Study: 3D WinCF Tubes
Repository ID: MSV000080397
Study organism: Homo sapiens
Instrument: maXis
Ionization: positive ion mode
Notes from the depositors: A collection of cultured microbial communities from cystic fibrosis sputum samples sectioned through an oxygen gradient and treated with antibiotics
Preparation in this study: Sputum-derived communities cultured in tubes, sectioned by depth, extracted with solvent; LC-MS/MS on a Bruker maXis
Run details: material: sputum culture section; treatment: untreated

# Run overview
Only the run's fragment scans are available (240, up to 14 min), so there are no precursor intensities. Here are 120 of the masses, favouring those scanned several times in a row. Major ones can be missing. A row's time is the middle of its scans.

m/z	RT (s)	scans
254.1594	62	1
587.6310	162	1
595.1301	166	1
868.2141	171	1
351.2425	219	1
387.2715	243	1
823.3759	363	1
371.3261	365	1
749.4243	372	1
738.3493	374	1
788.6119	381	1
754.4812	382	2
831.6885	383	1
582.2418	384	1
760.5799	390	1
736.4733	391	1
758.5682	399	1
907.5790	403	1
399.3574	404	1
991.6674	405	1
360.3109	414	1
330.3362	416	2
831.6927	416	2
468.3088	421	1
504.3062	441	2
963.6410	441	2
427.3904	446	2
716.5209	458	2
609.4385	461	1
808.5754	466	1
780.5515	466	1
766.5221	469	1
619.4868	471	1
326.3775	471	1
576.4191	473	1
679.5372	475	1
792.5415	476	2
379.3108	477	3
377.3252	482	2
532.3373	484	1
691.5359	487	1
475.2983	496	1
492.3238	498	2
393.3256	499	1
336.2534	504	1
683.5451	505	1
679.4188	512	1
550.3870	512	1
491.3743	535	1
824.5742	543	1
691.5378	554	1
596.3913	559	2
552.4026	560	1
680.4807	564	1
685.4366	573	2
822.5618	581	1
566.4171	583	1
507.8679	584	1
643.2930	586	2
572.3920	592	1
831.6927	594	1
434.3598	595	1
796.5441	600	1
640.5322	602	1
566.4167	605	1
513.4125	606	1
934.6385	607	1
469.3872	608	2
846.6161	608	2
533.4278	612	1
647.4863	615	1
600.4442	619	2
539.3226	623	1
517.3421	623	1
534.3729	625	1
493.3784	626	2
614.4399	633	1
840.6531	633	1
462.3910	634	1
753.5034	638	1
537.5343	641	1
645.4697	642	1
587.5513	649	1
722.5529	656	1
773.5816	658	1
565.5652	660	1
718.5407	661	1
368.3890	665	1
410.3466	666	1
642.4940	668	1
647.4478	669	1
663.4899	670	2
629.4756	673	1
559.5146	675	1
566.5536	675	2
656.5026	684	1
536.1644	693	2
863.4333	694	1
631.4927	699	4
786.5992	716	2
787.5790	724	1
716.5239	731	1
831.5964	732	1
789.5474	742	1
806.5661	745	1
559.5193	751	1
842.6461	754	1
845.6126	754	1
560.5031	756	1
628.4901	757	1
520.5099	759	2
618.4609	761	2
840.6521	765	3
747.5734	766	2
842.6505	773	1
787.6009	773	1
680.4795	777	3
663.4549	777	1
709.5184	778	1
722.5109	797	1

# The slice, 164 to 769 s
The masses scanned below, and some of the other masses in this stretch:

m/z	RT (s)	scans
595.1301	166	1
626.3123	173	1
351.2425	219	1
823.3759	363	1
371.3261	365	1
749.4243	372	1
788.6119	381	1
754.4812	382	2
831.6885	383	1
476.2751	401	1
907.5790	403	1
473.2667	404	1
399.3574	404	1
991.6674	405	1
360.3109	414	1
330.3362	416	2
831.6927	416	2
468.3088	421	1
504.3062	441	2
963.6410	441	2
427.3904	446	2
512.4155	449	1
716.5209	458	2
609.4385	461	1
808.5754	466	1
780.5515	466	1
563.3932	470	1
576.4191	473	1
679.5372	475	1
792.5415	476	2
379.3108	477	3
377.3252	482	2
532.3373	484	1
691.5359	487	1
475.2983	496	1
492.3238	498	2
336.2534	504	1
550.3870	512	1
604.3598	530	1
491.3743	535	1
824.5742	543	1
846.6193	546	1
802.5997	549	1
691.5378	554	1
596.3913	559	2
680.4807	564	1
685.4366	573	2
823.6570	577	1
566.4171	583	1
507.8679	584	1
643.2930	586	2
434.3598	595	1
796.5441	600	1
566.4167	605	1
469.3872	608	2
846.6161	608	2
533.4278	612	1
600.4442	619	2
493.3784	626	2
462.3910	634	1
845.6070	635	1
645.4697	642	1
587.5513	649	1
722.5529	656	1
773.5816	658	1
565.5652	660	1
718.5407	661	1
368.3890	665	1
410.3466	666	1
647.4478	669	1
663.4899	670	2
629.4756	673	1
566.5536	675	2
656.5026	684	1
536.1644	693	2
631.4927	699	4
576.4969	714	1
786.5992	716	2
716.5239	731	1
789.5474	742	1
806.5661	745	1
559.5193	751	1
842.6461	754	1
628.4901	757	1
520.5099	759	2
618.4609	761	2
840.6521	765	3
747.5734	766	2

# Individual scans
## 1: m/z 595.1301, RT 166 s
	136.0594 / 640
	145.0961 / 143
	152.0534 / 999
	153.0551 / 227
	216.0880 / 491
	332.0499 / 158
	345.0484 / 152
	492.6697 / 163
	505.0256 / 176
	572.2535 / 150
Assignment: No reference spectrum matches. No formula scored well. Fragments with one fitting formula: 145.0961 C6H13N2O2+.

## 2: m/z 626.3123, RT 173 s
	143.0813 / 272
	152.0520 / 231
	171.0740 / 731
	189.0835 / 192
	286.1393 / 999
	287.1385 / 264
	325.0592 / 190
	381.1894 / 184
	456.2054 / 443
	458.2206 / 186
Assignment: Tentative composition C27H44N7O10+. This spectrum alone may not be enough to confirm it.
Possible structures for C27H43N7O10 [M+H]+ (probability): CC(C)C(N)C(=O)NCC(=O)N1CCCC1C(=O)N1CC(O)CC1C(=O)NCC(=O)N1CCCC1C(=O)NC(CO)C(=O)O (in silico): 0.10; none of these: 0.90
Peaks: m/z 287.1385 C16H19N2O3+; m/z 143.0813 C6H11N2O2+

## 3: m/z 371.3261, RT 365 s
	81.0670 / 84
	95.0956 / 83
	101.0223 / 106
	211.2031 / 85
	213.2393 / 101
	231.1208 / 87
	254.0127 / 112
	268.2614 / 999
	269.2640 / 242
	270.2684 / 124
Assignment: The ion is C21H43N2O3+.
Peaks: m/z 268.2614 C17H34NO+; m/z 211.2031 C14H27O+; m/z 101.0223 C4H5O3+

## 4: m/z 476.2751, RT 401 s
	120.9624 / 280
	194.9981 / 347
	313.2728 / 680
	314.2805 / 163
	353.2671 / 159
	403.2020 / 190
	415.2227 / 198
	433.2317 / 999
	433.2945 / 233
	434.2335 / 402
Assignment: A weak lead: LPE 16:0, C21H44NO7P, [M+Na]+.

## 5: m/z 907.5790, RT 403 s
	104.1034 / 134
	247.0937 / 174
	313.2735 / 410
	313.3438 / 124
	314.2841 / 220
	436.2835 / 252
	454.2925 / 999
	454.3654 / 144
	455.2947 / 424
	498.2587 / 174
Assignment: Comes out with scan 4, and the two masses fit one molecule, C21H44NO7P, as [M+Na]+ there and [2M+H]+ here. The ion is then C42H89N2O14P2+.
Peaks: m/z 314.2841 C22H36N+; m/z 313.3438 C21H45O+

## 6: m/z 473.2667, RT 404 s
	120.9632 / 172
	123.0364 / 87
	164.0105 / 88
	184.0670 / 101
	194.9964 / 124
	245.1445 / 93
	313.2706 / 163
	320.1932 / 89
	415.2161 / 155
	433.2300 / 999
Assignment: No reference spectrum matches. No formula scored well.

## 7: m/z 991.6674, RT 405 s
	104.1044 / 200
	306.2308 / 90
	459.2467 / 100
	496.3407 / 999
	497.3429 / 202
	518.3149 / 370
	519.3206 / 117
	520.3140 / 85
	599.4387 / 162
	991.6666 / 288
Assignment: The ion is C48H101N2O14P2+. This scan alone may not settle the call.

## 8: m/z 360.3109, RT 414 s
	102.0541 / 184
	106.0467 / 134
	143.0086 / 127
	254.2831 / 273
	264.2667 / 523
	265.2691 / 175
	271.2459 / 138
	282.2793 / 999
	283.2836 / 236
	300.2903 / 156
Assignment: A weak lead: Cer 20:0;O3, C20H41NO4, [M+H]+.

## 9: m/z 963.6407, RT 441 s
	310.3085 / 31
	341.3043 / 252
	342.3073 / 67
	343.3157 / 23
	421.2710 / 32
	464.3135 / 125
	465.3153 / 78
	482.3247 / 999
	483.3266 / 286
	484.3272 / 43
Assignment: The ion is C46H97N2O14P2+. Class: Glycerophospholipids.

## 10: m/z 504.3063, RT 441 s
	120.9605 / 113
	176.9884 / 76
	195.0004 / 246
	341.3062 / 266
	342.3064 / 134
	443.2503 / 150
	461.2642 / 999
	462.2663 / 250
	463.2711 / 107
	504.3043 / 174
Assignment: A weak lead: LPE 18:0, C23H48NO7P, [M+Na]+.
Peaks: m/z 504.3043 precursor; m/z 461.2642 C21H43NaO7P+; m/z 443.2503 C21H41NaO6P+; m/z 341.3062 C21H41O3+

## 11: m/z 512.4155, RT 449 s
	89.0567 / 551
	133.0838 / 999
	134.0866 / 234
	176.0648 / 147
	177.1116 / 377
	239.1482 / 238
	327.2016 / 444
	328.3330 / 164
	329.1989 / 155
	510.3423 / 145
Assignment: Tentative composition C26H58NO8+. Much of the strong signal is not assigned to this ion.

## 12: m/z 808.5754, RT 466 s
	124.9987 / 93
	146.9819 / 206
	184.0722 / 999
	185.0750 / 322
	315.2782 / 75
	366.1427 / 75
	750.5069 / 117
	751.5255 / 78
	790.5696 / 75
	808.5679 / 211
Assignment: [M+H]+ of C42H82NO11P; a weak lead is CCCCCCCCCCCCCCCC(=O)OCC(COP(=O)([O-])OCC[N+](C)(C)C)OC(=O)CCCCCCCC1OOC(CCCCCCCC)O1 or something close to it. Class: Glycerophospholipids. This scan alone may not settle the call.
Peaks: m/z 808.5679 precursor; m/z 124.9987 C2H6O4P+

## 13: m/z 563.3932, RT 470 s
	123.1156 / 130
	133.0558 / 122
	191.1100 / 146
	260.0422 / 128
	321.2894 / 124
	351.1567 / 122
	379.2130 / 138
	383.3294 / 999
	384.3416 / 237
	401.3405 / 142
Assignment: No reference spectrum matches. No formula scored well. Precursor loses C6H10O5 to 401.3405, C6H12O6 to 383.3294.

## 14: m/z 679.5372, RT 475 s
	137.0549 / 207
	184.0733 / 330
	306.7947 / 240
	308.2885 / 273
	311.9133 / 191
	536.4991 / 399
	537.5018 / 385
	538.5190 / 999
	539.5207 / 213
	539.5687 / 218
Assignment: Tentative composition C36H76N2O7P+. This spectrum alone may not be enough to confirm it.

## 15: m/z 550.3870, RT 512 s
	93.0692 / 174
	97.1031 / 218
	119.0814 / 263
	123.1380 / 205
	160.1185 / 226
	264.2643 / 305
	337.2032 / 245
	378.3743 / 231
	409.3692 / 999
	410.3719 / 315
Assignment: Level 3: LPE 23:1 | C28H56NO7P | [M+H]+.
Peaks: m/z 409.3692 C26H49O3+; m/z 378.3743 C25H48NO+; m/z 93.0692 C7H9+

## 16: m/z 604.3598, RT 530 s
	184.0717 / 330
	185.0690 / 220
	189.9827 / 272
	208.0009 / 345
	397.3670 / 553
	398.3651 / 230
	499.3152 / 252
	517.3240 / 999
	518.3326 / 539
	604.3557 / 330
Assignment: Tentative composition C28H56NNaO9P+. This ion alone may not settle the call.
Peaks: m/z 604.3557 precursor; m/z 397.3670 C25H49O3+

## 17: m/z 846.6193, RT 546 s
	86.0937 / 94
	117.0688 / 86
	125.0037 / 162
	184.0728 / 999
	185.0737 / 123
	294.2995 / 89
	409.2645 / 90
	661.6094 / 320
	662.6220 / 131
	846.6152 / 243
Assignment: Level 3: PS 40:1 | C46H88NO10P | [M+H]+.
Peaks: m/z 846.6152 precursor; m/z 662.6220 C39H85NO4P+; m/z 661.6094 C43H81O4+; m/z 117.0688 C9H9+

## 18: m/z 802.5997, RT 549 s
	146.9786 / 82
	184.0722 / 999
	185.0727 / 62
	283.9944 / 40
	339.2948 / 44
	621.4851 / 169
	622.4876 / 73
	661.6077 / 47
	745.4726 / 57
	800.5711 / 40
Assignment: Probably PC 36:2;O, C44H84NO9P, as [M+H]+. This scan alone may not settle the call.

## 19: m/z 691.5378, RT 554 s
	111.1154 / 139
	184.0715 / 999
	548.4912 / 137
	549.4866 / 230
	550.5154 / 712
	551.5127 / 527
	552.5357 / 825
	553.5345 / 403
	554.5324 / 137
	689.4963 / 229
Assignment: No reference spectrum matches. Ranked ion formulas (unconfirmed): C37H76N2O7P+ 0.09. Precursor loses C2H8NO4P to 550.5154. Fragments with one fitting formula: 111.1154 C8H15+.

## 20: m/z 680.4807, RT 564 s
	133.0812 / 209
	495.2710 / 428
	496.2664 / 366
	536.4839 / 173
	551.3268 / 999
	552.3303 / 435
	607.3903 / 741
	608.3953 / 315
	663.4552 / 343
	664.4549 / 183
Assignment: Likely Tris(2,4-di-tert-butylphenyl)phosphate, CC(C)(C)c1ccc(OP(=O)(Oc2ccc(C(C)(C)C)cc2C(C)(C)C)Oc2ccc(C(C)(C)C)cc2C(C)(C)C)c(C(C)(C)C)c1 (C42H63O4P, [M+NH4]+). Class: Organic phosphoric acids and derivatives. This scan alone may not settle the call.
Possible structures for C42H63O4P [M+NH4]+ (probability): Tris(2,4-di-tert-butylphenyl)phosphate, CC(C)(C)c1ccc(OP(=O)(Oc2ccc(C(C)(C)C)cc2C(C)(C)C)Oc2ccc(C(C)(C)C)cc2C(C)(C)C)c(C(C)(C)C)c1: 0.78; none of these: 0.22
Peaks: m/z 663.4552 C42H64O4P+; m/z 607.3903 C38H56O4P+; m/z 551.3268 C34H48O4P+; m/z 536.4839 C37H62NO+

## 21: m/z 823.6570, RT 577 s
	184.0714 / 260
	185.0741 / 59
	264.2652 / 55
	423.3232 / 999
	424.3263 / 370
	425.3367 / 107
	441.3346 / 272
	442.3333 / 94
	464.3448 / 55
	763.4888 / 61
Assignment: The ion is C54H88NaO4+. Class: Steroids and steroid derivatives.

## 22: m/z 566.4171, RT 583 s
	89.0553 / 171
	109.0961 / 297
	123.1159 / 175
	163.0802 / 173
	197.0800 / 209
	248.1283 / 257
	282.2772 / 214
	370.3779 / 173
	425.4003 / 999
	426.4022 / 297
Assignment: Level 3: LPE 24:0 | C29H60NO7P | [M+H]+.
Peaks: m/z 425.4003 C27H53O3+; m/z 282.2772 C18H36NO+; m/z 248.1283 C14H18NO3+; m/z 197.0800 C10H13O4+; m/z 123.1159 C9H15+

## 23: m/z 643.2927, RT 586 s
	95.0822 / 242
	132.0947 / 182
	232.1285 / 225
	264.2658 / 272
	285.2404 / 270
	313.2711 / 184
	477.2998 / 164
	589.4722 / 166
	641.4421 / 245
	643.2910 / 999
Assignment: Ion C33H50NaO7P2+, likely [M+Na]+ of C33H50O7P2; structure open. This ion alone may not settle the call.
Peaks: m/z 643.2910 precursor; m/z 313.2711 C19H37O3+; m/z 285.2404 C17H33O3+

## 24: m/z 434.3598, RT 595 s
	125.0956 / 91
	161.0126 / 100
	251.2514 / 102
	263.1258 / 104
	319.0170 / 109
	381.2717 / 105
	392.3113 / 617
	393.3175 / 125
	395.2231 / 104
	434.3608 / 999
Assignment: Tentative composition C27H48NO3+. This scan alone may not settle the call.

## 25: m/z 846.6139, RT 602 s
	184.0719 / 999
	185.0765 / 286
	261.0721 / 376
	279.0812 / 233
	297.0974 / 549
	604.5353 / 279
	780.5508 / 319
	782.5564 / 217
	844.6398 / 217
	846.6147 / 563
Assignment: A weak lead: PS 40:1, C46H88NO10P, [M+H]+. This scan alone may not settle the call.
Peaks: m/z 846.6147 precursor; m/z 780.5508 C44H79NO8P+; m/z 297.0974 C14H17O7+; m/z 261.0721 C7H18O8P+

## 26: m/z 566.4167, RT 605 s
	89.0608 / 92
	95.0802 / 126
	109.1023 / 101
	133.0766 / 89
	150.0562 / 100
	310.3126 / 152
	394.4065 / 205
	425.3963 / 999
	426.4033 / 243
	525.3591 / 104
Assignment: Lipid: LPE 24:0 (C29H60NO7P, [M+H]+).
Peaks: m/z 425.3963 C27H53O3+; m/z 394.4065 C26H52NO+

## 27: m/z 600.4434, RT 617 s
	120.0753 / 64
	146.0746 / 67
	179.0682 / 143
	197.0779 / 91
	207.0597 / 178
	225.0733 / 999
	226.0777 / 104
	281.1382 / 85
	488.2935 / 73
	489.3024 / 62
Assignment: Ion C33H62NO8+, likely [M+NH4]+ of C33H58O8; structure open. This scan alone may not settle the call.
Peaks: m/z 281.1382 C15H21O5+; m/z 225.0733 C11H13O5+; m/z 179.0682 C10H11O3+

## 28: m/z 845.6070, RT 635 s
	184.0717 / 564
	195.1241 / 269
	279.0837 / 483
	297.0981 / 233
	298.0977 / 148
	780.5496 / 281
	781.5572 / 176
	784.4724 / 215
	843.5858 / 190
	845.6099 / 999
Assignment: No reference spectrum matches. No formula scored well.

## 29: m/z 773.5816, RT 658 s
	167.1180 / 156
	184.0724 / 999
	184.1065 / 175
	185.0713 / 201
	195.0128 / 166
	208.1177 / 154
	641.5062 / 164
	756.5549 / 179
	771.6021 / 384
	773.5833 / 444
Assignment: Tentative composition C42H82N2O8P+.
Peaks: m/z 773.5833 precursor; m/z 756.5549 C42H79NO8P+; m/z 208.1177 C8H18NO5+

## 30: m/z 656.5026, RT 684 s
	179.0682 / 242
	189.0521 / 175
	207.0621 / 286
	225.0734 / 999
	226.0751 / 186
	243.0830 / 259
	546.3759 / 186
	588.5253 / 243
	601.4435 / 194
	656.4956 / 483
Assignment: Tentative composition C37H70NO8+. This scan alone may not settle the call.

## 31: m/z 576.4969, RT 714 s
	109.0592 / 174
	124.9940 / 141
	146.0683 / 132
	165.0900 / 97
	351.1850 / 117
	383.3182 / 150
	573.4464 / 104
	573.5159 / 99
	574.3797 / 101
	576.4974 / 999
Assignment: The ion is C34H67NNaO4+. This ion alone may not settle the call.

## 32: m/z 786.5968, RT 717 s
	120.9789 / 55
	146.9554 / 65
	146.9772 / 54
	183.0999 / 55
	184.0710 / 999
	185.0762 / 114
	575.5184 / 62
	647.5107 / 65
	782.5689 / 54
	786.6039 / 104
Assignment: The ion is C44H85NO8P+. Class: Glycerophospholipids.
Peaks: m/z 786.6039 precursor; m/z 183.0999 C10H15O3+

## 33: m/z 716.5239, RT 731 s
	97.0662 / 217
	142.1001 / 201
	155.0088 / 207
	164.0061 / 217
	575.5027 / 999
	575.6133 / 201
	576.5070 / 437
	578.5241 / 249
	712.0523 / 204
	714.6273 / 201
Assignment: Lipid: PE 34:2 (C39H74NO8P, [M+H]+).
Peaks: m/z 575.5027 C37H67O4+; m/z 155.0088 C3H8O5P+

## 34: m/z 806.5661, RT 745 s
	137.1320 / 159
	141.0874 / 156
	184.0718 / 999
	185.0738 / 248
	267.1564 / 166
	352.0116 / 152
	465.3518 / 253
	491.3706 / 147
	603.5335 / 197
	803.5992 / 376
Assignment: Ion C46H81NO8P+, likely [M+H]+ of C46H80NO8P; structure open. Class: Glycerophospholipids.
Peaks: m/z 603.5335 C39H71O4+; m/z 491.3706 C30H51O5+; m/z 267.1564 C15H23O4+; m/z 137.1320 C10H17+

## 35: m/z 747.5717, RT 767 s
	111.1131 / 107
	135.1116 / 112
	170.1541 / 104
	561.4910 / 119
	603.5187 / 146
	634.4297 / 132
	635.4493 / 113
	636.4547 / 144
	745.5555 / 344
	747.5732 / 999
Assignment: Tentative composition C40H79N2O10+.
Possible structures for C40H75NO10 [M+NH4]+ (probability): CCCCCCC=CCCCCCCCCCC(O)C(COC1OC(C(=O)O)C(O)C(O)C1O)NC(=O)C(O)CCCCCCCCCCCC: 0.29; none of these: 0.71
Peaks: m/z 747.5732 precursor; m/z 635.4493 C32H63N2O10+; m/z 603.5187 C35H71O7+; m/z 170.1541 C10H20NO+; m/z 135.1116 C5H15N2O2+

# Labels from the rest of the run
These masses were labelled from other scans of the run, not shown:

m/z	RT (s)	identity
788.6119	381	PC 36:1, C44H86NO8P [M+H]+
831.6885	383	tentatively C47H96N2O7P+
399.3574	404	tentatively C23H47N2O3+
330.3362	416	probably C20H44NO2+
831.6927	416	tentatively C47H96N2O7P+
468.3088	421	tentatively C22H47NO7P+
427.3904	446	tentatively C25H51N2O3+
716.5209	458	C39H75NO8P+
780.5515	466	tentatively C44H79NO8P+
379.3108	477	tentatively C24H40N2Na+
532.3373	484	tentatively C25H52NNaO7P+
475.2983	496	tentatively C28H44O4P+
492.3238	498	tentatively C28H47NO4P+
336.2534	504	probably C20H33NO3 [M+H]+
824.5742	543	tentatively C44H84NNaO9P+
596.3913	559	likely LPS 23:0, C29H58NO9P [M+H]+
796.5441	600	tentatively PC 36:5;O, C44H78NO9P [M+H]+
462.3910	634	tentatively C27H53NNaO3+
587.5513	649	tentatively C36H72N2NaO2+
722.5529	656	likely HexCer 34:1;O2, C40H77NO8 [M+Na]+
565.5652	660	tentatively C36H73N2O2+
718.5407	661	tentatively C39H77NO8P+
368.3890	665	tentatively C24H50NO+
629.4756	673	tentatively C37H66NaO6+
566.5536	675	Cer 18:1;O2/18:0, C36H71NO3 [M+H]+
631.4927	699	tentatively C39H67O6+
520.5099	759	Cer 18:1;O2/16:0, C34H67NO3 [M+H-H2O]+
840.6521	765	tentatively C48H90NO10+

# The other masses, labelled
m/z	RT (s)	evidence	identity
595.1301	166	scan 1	unknown
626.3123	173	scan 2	tentatively C27H44N7O10+
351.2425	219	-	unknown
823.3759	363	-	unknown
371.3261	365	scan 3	C21H43N2O3+
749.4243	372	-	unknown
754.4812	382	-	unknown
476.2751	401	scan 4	tentatively LPE 16:0, C21H44NO7P [M+Na]+
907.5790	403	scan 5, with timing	probably [2M+H]+ of the molecule that gives 476.2751 (tentatively LPE 16:0)
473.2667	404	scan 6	unknown
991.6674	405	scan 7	probably C48H101N2O14P2+
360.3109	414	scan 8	tentatively Cer 20:0;O3, C20H41NO4 [M+H]+
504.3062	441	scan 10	tentatively LPE 18:0, C23H48NO7P [M+Na]+
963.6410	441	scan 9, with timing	probably [2M+H]+ of the molecule that gives 504.3062 (tentatively LPE 18:0)
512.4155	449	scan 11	tentatively C26H58NO8+ (the spectrum may be mixed)
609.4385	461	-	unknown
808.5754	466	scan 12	tentatively CCCCCCCCCCCCCCCC(=O)OCC(COP(=O)([O-])OCC[N+](C)(C)C)OC(=O)CCCCCCCC1OOC(CCCCCCCC)O1 or an isomer, C42H82NO11P [M+H]+
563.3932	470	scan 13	unknown
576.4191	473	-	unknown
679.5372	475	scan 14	tentatively C36H76N2O7P+
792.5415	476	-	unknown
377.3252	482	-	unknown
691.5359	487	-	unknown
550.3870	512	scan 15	LPE 23:1, C28H56NO7P [M+H]+
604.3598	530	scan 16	tentatively C28H56NNaO9P+
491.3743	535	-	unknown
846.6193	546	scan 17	PS 40:1, C46H88NO10P [M+H]+
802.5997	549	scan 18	likely PC 36:2;O, C44H84NO9P [M+H]+
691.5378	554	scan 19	unknown
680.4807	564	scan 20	likely Tris(2,4-di-tert-butylphenyl)phosphate, C42H63O4P [M+NH4]+, usually a lab contaminant
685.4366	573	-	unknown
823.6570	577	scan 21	C54H88NaO4+
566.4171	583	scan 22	LPE 24:0, C29H60NO7P [M+H]+
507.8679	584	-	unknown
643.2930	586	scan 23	probably C33H50O7P2 [M+Na]+
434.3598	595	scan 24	tentatively C27H48NO3+
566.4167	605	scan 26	LPE 24:0, C29H60NO7P [M+H]+
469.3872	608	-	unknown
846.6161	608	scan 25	tentatively PS 40:1, C46H88NO10P [M+H]+
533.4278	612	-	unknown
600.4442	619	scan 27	probably C33H58O8 [M+NH4]+
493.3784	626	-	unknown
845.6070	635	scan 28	unknown
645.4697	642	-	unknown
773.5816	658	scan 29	tentatively C42H82N2O8P+
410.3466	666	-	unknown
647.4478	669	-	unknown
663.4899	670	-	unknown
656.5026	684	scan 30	tentatively C37H70NO8+
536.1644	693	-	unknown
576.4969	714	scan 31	probably C34H67NNaO4+
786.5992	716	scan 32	C44H85NO8P+
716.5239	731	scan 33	PE 34:2, C39H74NO8P [M+H]+
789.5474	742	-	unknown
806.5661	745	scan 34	probably C46H80NO8P [M+H]+
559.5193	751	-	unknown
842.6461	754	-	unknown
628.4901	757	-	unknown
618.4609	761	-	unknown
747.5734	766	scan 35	tentatively C40H79N2O10+

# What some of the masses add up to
- At 401 s, 2 masses probably come from one molecule, tentatively LPE 16:0 (C21H44NO7P): 476.2751 [M+Na]+ and 907.5790 [2M+H]+.
- At 441 s, 2 masses probably come from one molecule, tentatively LPE 18:0 (C23H48NO7P): 504.3062 [M+Na]+ and 963.6410 [2M+H]+.